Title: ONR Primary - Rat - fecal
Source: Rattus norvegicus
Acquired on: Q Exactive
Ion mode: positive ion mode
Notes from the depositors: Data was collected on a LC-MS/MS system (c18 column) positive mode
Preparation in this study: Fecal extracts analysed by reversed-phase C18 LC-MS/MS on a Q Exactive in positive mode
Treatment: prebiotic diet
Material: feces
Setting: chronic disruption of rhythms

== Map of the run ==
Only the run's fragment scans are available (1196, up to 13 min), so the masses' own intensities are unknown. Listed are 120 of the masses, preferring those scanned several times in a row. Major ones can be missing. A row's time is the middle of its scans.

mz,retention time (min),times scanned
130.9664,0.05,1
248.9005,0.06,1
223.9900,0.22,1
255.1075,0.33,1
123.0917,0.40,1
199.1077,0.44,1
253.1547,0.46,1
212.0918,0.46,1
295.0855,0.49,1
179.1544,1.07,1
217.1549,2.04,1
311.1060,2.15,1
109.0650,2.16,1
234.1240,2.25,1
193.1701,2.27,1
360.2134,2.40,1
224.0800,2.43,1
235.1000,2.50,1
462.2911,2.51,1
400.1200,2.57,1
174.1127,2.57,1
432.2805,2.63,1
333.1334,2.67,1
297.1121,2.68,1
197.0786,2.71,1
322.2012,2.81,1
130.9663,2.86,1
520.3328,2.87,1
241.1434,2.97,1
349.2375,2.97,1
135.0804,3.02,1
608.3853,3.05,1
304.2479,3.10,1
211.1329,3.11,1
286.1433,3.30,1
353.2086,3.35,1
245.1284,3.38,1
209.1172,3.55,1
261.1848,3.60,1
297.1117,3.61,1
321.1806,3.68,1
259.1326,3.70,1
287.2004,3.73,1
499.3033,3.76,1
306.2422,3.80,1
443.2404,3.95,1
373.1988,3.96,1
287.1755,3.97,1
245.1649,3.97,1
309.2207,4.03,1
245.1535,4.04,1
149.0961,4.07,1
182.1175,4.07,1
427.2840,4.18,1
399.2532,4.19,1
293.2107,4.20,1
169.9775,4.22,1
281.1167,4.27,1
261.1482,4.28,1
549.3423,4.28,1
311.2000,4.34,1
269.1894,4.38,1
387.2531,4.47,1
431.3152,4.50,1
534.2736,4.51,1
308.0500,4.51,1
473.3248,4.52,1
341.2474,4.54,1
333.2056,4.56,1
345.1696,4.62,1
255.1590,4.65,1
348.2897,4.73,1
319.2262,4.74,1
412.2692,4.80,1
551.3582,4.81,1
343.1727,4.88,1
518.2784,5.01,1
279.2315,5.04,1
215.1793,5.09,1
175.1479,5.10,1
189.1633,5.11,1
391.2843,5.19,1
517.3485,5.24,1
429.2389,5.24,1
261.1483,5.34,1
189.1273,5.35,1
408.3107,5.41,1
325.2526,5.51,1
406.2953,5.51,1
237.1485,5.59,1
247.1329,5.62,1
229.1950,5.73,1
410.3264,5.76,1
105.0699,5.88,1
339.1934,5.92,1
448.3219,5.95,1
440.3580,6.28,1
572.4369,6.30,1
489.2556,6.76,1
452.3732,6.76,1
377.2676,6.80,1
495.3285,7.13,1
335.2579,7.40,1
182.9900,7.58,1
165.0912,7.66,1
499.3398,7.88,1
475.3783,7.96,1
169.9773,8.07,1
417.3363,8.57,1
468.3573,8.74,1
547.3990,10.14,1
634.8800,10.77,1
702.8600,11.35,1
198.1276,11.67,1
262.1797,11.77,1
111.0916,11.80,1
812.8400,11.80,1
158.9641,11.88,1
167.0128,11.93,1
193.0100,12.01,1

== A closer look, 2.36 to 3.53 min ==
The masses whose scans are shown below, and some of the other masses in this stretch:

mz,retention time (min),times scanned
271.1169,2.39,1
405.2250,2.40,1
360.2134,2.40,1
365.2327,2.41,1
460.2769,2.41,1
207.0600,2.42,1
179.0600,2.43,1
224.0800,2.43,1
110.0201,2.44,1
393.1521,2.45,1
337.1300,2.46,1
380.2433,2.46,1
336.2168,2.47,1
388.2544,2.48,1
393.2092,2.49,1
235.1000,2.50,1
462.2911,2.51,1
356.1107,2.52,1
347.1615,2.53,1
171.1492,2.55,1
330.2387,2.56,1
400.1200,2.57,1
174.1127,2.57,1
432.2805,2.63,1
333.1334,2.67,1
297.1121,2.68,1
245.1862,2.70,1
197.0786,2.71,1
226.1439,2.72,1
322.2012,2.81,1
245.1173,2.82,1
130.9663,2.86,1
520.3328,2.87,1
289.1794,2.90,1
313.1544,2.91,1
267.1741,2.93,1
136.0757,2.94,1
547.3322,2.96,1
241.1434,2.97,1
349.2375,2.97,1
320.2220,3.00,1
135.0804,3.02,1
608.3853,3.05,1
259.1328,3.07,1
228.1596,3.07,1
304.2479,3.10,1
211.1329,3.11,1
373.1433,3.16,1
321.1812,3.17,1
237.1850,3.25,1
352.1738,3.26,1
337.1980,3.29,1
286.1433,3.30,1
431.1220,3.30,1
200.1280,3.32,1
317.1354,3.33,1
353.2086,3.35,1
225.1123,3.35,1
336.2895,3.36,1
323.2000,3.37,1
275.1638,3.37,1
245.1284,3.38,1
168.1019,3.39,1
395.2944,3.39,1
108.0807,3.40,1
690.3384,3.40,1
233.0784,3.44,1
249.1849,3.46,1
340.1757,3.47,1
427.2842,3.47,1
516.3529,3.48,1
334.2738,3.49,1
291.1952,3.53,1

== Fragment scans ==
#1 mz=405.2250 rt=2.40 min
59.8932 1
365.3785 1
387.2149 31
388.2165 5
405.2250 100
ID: Composition C21H34NaO6+; not identified further.
Ranked candidates for C21H34O6 [M+Na]+: Bicycloalternarene A, CC(C)=CCCC(C)(O)C(O)CCC(C)(O)C1CC2=C(CCC(O)C2=O)O1 (0.13) | Bicycloalternarene B, CC(=CCCC(C)(O)C1CC2=C(CCC(O)C2=O)O1)CCC(O)C(C)(C)O (0.04) | not listed (0.83)
Peaks: m/z 387.2149 C21H32NaO5+ | m/z 405.2250 precursor

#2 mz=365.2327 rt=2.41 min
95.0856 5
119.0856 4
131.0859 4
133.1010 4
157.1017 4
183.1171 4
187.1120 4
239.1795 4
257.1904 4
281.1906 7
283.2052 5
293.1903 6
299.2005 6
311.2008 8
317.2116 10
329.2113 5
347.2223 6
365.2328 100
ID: C21H33O5+; most likely C21H32O5 as [M+H]+. No structure assigned.
Ranked candidates for C21H32O5 [M+H]+: 3a,11b,21-Trihydroxy-20-oxo-5b-pregnan-18-al, CC12CCC(O)CC1CCC1C2C(O)CC2(C=O)C(C(=O)CO)CCC12 (0.26) | Tetrahydrocortisone, CC12CCC(O)CC1CCC1C2C(=O)CC2(C)C1CCC2(O)C(=O)CO (0.16) | Tetrahydroaldosterone, CC12CCC(O)CC1CCC1C2C2CC3(C(O)O2)C(C(=O)CO)CCC13 (0.05) | not listed (0.53)
Peaks: m/z 95.0856 C7H11+ | m/z 119.0856 C9H11+ | m/z 131.0859 C10H11+ | m/z 133.1010 C10H13+ | m/z 157.1017 C12H13+ | m/z 183.1171 C14H15+ | m/z 187.1120 C13H15O+ | m/z 239.1795 C18H23+ | m/z 257.1904 C18H25O+ | m/z 281.1906 C20H25O+ | m/z 283.2052 C20H27O+ | m/z 293.1903 C21H25O+ | m/z 299.2005 C20H27O2+ | m/z 311.2008 C21H27O2+ | m/z 317.2116 C20H29O3+ | m/z 329.2113 C21H29O3+ | m/z 347.2223 C21H31O4+ | m/z 365.2328 precursor

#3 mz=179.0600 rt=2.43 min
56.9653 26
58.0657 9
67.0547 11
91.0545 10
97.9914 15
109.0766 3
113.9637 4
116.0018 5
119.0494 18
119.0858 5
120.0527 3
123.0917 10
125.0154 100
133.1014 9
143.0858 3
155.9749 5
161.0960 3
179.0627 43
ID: C11H12Cl+; most likely C11H11Cl as [M+H]+. No structure assigned. Likely class: Benzene and substituted derivatives.
Peaks: m/z 67.0547 C5H7+ | m/z 91.0545 C7H7+ | m/z 97.9914 C5H3Cl+• | m/z 119.0858 C9H11+ | m/z 125.0154 C7H6Cl+ | m/z 179.0627 precursor

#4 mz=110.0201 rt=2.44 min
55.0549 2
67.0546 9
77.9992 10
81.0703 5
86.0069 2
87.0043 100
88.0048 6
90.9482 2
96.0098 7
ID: No formula scored well. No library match.

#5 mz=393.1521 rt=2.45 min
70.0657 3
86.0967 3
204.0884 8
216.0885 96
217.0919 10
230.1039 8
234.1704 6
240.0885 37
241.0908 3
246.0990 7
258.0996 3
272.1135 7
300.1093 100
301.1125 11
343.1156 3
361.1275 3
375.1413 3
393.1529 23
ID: Tentatively COC(=O)NC(C(=O)OC)C(O)Cc1c(C)nc2n(C)c3nc[nH]c3c(=O)n12 (C16H20N6O6, [M+H]+).
Ranked candidates for C16H20N6O6 [M+H]+: COC(=O)NC(C(=O)OC)C(O)Cc1c(C)nc2n(C)c3nc[nH]c3c(=O)n12 (0.67) | COC(=O)NC(CC(O)c1c(C)nc2n(C)c3nc[nH]c3c(=O)n12)C(=O)OC (in silico) (0.03) | not listed (0.30)
Peaks: m/z 204.0884 C9H10N5O+ | m/z 216.0885 C10H10N5O+ | m/z 230.1039 C11H12N5O+ | m/z 240.0885 C12H10N5O+ | m/z 246.0990 C11H12N5O2+ | m/z 300.1093 C14H14N5O3+ | m/z 393.1529 precursor

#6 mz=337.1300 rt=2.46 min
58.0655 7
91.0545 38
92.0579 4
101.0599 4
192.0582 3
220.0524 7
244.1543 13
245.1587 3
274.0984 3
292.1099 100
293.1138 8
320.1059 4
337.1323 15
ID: Neutral losses: CH3NO to 292.1099. Low-mass fragments fit 91.0545 C7H7+, 58.0655 C3H8N+. Often a marker: 91.0545 (benzyl or tropylium); isomers are possible. Formula candidates: C17H22ClN2O3+, score 0.09. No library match.

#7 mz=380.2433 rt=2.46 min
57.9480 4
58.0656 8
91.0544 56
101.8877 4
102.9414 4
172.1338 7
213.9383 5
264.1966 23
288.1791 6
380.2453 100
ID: Tentative composition C21H34NO5+.
Peaks: m/z 58.0656 C3H8N+ | m/z 91.0544 C7H7+ | m/z 172.1338 C9H18NO2+ | m/z 264.1966 C16H26NO2+ | m/z 380.2453 precursor

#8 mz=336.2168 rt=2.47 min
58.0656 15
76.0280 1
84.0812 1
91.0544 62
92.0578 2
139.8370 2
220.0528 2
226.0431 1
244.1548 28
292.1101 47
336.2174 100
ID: Tentative composition C19H30NO4+.
Peaks: m/z 58.0656 C3H8N+ | m/z 91.0544 C7H7+ | m/z 244.1548 C12H22NO4+ | m/z 336.2174 precursor

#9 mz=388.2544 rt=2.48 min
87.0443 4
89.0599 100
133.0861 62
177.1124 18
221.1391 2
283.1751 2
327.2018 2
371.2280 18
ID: Octaethylene glycol, OCCOCCOCCOCCOCCOCCOCCOCCO; C16H34O9, [M+NH4]+. No standard was run. Likely class: Organooxygen compounds.
Ranked candidates for C16H34O9 [M+NH4]+: Octaethylene glycol, OCCOCCOCCOCCOCCOCCOCCOCCO (0.91) | not listed (0.09)
Peaks: m/z 89.0599 C4H9O2+ (piece *CCOCCO) | m/z 133.0861 C6H13O3+ (piece *CCOCCOCCO) | m/z 177.1124 C8H17O4+ (piece *CCOCCOCCOCCO) | m/z 371.2280 C16H35O9+

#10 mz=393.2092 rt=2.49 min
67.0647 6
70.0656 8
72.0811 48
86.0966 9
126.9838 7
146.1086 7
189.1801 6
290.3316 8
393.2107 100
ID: Elutes with scan 9, and together they fit one molecule, C16H34O9, as [M+NH4]+ there and [M+Na]+ here. Without that clue: Low-mass fragments fit 86.0966 C5H12N+, 72.0811 C4H10N+, 70.0656 C4H8N+. Often a marker: 86.0966 (leucine or isoleucine immonium), 70.0656 (proline immonium); isomers are possible. No formula scored well. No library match.

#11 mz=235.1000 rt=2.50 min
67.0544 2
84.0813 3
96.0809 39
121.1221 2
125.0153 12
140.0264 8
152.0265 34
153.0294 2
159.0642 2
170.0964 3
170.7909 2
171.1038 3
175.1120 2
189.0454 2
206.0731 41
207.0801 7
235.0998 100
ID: Formula candidates: C13H16ClN2+, score 0.68. If right, neutral C13H15ClN2, [M+H]+. Assuming C13H16ClN2+: fragment formulas: 206.0731 C12H13ClN+, 170.0964 C12H12N+, 152.0265 C8H7ClN+, 140.0264 C7H7ClN+, 125.0153 C7H6Cl+, 96.0809 C6H10N+, 84.0813 C5H10N+. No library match.

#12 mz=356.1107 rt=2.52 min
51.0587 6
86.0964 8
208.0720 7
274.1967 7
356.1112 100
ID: Tentative composition C17H19NNaO6+. This ion alone may not settle the call.

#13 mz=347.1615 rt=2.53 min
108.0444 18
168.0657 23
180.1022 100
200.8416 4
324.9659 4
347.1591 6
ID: Low-mass fragments fit 168.0657 C8H10NO3+, 108.0444 C6H6NO+. Formula candidates: C18H23N2O5+, score 0.11. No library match.

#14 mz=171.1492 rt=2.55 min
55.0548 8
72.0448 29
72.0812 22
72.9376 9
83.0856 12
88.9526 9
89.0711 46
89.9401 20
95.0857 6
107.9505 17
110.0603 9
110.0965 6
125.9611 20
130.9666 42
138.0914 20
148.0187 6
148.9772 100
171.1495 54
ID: Tentative composition C9H19N2O+. Some main peaks are unassigned, so the spectrum may be mixed.

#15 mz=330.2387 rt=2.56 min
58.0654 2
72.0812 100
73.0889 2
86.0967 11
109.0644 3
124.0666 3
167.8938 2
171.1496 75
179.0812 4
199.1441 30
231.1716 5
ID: C16H32N3O4+; most likely C16H31N3O4 as [M+H]+. No structure assigned.
Ranked candidates for C16H31N3O4 [M+H]+: Val-Val-Leu, CC(C)CC(NC(=O)C(NC(=O)C(N)C(C)C)C(C)C)C(=O)O (0.29) | Val-Val-Ile, CCC(C)C(NC(=O)C(NC(=O)C(N)C(C)C)C(C)C)C(=O)O (0.18) | not listed (0.53)
Peaks: m/z 72.0812 C4H10N+ | m/z 86.0967 C5H12N+ | m/z 171.1496 C9H19N2O+ | m/z 179.0812 C9H11N2O2+ | m/z 199.1441 C10H19N2O2+

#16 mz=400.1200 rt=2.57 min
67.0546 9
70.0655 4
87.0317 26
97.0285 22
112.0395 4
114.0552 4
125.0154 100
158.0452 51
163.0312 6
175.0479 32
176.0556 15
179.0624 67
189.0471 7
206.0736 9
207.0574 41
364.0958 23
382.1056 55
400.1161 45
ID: Low-mass fragments fit 158.0452 C6H8NO4+, 97.0285 C5H5O2+, 67.0546 C5H7+. No formula scored well. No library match.

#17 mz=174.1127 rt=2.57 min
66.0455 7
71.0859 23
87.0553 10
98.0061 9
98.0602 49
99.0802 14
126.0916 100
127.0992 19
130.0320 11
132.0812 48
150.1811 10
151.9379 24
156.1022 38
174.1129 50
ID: Tentative composition C8H16NO3+.
Peaks: m/z 71.0859 C5H11+ | m/z 98.0602 C5H8NO+ | m/z 99.0802 C6H11O+ | m/z 126.0916 C7H12NO+ | m/z 156.1022 C8H14NO2+ | m/z 174.1129 precursor

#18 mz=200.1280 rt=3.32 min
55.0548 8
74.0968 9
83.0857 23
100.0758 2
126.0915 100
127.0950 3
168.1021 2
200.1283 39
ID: Composition C10H18NO3+; not identified further.
Peaks: m/z 55.0548 C4H7+ | m/z 74.0968 C4H12N+ | m/z 83.0857 C6H11+ | m/z 126.0915 C7H12NO+ | m/z 200.1283 precursor

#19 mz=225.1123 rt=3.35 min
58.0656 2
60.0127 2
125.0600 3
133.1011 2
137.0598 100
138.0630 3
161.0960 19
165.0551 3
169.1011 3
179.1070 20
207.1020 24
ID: C12H17O4+; most likely C12H16O4 as [M+H]+. No structure assigned.
Peaks: m/z 137.0598 C8H9O2+ | m/z 161.0960 C11H13O+ | m/z 179.1070 C11H15O2+ | m/z 207.1020 C12H15O3+

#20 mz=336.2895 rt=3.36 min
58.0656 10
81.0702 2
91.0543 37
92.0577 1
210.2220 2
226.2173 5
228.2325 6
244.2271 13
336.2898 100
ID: C21H38NO2+; most likely C21H38NO2 as [M]+. No structure assigned. Likely class: Benzene and substituted derivatives.
Ranked candidates for C21H38NO2 [M]+: C[N+](C)(CCCCCCCCCCC(O)CO)Cc1ccccc1 (in silico) (0.18) | not listed (0.82)
Peaks: m/z 58.0656 C3H8N+ | m/z 81.0702 C6H9+ | m/z 91.0543 C7H7+ | m/z 210.2220 C14H28N+ | m/z 226.2173 C14H28NO+ | m/z 228.2325 C14H30NO+ | m/z 244.2271 C14H30NO2+ | m/z 336.2898 precursor

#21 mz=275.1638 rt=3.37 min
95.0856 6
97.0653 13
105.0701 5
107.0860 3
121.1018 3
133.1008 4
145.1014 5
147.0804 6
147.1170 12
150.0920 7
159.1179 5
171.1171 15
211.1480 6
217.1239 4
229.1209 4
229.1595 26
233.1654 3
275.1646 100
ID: Composition C17H23O3+; not identified further.
Peaks: m/z 95.0856 C7H11+ | m/z 97.0653 C6H9O+ | m/z 105.0701 C8H9+ | m/z 107.0860 C8H11+ | m/z 121.1018 C9H13+ | m/z 133.1008 C10H13+ | m/z 145.1014 C11H13+ | m/z 147.0804 C10H11O+ | m/z 147.1170 C11H15+ | m/z 159.1179 C12H15+ | m/z 171.1171 C13H15+ | m/z 211.1480 C16H19+ | m/z 229.1595 C16H21O+ | m/z 275.1646 precursor

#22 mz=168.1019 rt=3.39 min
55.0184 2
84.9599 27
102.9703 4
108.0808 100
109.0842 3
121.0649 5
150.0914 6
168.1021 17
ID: C9H14NO2+; most likely C9H13NO2 as [M+H]+. No structure assigned.
Peaks: m/z 108.0808 C7H10N+ | m/z 121.0649 C8H9O+ | m/z 150.0914 C9H12NO+ | m/z 168.1021 precursor

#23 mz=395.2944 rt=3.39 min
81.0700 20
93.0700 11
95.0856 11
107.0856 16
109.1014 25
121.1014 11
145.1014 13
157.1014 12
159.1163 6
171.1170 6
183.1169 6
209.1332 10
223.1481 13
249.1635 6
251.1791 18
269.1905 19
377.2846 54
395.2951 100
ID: Composition C27H39O2+; not identified further. Likely class: Steroids and steroid derivatives.
Peaks: m/z 81.0700 C6H9+ | m/z 93.0700 C7H9+ | m/z 95.0856 C7H11+ | m/z 107.0856 C8H11+ | m/z 109.1014 C8H13+ | m/z 121.1014 C9H13+ | m/z 145.1014 C11H13+ | m/z 157.1014 C12H13+ | m/z 159.1163 C12H15+ | m/z 171.1170 C13H15+ | m/z 183.1169 C14H15+ | m/z 209.1332 C16H17+ | m/z 223.1481 C17H19+ | m/z 249.1635 C19H21+ | m/z 251.1791 C19H23+ | m/z 269.1905 C19H25O+ | m/z 377.2846 C27H37O+ | m/z 395.2951 precursor

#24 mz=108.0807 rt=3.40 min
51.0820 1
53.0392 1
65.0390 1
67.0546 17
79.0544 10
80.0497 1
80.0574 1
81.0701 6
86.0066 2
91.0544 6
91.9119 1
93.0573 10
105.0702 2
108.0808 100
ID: Composition C7H10N+; not identified further.
Peaks: m/z 53.0392 C4H5+ | m/z 65.0390 C5H5+ | m/z 67.0546 C5H7+ | m/z 79.0544 C6H7+ | m/z 80.0497 C5H6N+ | m/z 81.0701 C6H9+ | m/z 91.0544 C7H7+ | m/z 93.0573 C6H7N+• | m/z 108.0808 precursor

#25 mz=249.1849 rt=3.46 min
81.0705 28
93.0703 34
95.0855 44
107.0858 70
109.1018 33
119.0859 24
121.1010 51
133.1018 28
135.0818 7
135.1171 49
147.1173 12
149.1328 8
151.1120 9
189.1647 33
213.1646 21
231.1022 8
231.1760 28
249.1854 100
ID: Composition C16H25O2+; not identified further.
Peaks: m/z 81.0705 C6H9+ | m/z 93.0703 C7H9+ | m/z 95.0855 C7H11+ | m/z 107.0858 C8H11+ | m/z 109.1018 C8H13+ | m/z 119.0859 C9H11+ | m/z 121.1010 C9H13+ | m/z 133.1018 C10H13+ | m/z 135.1171 C10H15+ | m/z 147.1173 C11H15+ | m/z 149.1328 C11H17+ | m/z 151.1120 C10H15O+ | m/z 189.1647 C14H21+ | m/z 213.1646 C16H21+ | m/z 249.1854 precursor

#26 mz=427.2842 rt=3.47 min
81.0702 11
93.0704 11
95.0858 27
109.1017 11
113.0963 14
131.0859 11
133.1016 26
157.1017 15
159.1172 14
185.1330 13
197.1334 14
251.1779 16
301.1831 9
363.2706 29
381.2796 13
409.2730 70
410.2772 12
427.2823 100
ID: Composition C27H39O4+; not identified further.
Peaks: m/z 81.0702 C6H9+ | m/z 93.0704 C7H9+ | m/z 95.0858 C7H11+ | m/z 109.1017 C8H13+ | m/z 113.0963 C7H13O+ | m/z 131.0859 C10H11+ | m/z 133.1016 C10H13+ | m/z 157.1017 C12H13+ | m/z 159.1172 C12H15+ | m/z 185.1330 C14H17+ | m/z 197.1334 C15H17+ | m/z 381.2796 C26H37O2+ | m/z 409.2730 C27H37O3+ | m/z 427.2823 precursor

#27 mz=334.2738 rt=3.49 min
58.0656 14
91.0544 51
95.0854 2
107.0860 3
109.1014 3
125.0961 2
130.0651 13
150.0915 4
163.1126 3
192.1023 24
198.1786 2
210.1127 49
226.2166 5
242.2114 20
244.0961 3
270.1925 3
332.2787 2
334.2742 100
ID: C21H36NO2+; most likely C21H36NO2 as [M]+. No structure assigned.
Ranked candidates for C21H36NO2 [M]+: C[N+](C)(CCCCCCCCCCCC(=O)O)Cc1ccccc1 (in silico) (0.22) | not listed (0.78)
Peaks: m/z 58.0656 C3H8N+ | m/z 91.0544 C7H7+ | m/z 95.0854 C7H11+ | m/z 107.0860 C8H11+ | m/z 109.1014 C8H13+ | m/z 125.0961 C8H13O+ | m/z 130.0651 C9H8N+ | m/z 150.0915 C9H12NO+ | m/z 163.1126 C11H15O+ | m/z 192.1023 C11H14NO2+ | m/z 226.2166 C14H28NO+ | m/z 242.2114 C14H28NO2+ | m/z 334.2742 precursor

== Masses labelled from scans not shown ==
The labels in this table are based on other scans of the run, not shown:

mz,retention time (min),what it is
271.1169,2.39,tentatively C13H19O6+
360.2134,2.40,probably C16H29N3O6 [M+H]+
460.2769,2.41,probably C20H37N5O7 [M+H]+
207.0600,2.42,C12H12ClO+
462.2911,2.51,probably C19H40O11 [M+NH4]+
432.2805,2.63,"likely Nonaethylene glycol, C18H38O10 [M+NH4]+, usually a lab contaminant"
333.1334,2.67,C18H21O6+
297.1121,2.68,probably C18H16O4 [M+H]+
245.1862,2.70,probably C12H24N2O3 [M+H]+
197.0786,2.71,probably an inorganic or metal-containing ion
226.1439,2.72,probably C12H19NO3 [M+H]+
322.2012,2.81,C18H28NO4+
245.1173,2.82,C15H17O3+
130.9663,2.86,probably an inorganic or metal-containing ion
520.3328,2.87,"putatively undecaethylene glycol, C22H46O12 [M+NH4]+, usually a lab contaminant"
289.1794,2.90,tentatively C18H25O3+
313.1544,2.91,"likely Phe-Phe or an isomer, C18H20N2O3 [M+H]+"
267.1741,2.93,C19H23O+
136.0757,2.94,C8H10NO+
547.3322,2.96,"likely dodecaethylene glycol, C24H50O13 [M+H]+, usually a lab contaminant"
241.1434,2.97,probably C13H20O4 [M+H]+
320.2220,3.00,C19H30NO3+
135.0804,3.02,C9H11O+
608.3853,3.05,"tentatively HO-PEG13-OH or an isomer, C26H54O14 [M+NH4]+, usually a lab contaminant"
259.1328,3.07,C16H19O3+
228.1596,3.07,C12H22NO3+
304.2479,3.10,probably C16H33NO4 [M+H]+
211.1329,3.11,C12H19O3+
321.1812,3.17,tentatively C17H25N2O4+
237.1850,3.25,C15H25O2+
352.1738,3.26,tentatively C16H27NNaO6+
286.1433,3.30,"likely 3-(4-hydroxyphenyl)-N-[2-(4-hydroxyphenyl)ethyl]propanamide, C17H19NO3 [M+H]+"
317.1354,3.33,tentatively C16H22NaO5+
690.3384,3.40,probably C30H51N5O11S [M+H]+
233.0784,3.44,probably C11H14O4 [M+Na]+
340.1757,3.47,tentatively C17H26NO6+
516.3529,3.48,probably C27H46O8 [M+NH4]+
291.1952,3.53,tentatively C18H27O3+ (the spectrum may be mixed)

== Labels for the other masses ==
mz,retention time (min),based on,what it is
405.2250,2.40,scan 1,C21H34NaO6+
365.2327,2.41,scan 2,probably C21H32O5 [M+H]+
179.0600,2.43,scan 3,probably C11H11Cl [M+H]+
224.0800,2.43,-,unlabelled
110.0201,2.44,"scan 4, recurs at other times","unlabelled (perhaps background, or a peak's tail)"
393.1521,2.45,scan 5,"tentatively COC(=O)NC(C(=O)OC)C(O)Cc1c(C)nc2n(C)c3nc[nH]c3c(=O)n12, C16H20N6O6 [M+H]+"
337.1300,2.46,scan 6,unlabelled
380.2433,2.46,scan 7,tentatively C21H34NO5+
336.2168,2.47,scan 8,tentatively C19H30NO4+
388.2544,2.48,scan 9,"Octaethylene glycol, C16H34O9 [M+NH4]+, usually a lab contaminant"
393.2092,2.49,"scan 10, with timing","probably [M+Na]+ of the molecule that gives 388.2544 (Octaethylene glycol), usually a lab contaminant"
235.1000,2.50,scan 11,unlabelled
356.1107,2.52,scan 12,tentatively C17H19NNaO6+
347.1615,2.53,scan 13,unlabelled
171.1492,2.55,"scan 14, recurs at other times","tentatively C9H19N2O+ (the spectrum may be mixed) (perhaps background, or a peak's tail)"
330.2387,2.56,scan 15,probably C16H31N3O4 [M+H]+
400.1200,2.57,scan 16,unlabelled
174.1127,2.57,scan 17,tentatively C8H16NO3+
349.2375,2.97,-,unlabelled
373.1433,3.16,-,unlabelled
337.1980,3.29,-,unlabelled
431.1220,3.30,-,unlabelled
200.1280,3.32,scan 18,C10H18NO3+
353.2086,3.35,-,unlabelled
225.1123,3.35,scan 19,probably C12H16O4 [M+H]+
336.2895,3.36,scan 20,probably C21H38NO2 [M]+
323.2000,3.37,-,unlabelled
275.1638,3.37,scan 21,C17H23O3+
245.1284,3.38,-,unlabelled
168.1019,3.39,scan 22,probably C9H13NO2 [M+H]+
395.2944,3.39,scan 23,C27H39O2+
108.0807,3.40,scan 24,C7H10N+
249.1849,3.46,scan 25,C16H25O2+
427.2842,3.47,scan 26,C27H39O4+
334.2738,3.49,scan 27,probably C21H36NO2 [M]+

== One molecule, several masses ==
- At 2.48 min, 2 masses probably come from one molecule, Octaethylene glycol (C16H34O9), usually a lab contaminant: 388.2544 [M+NH4]+ and 393.2092 [M+Na]+.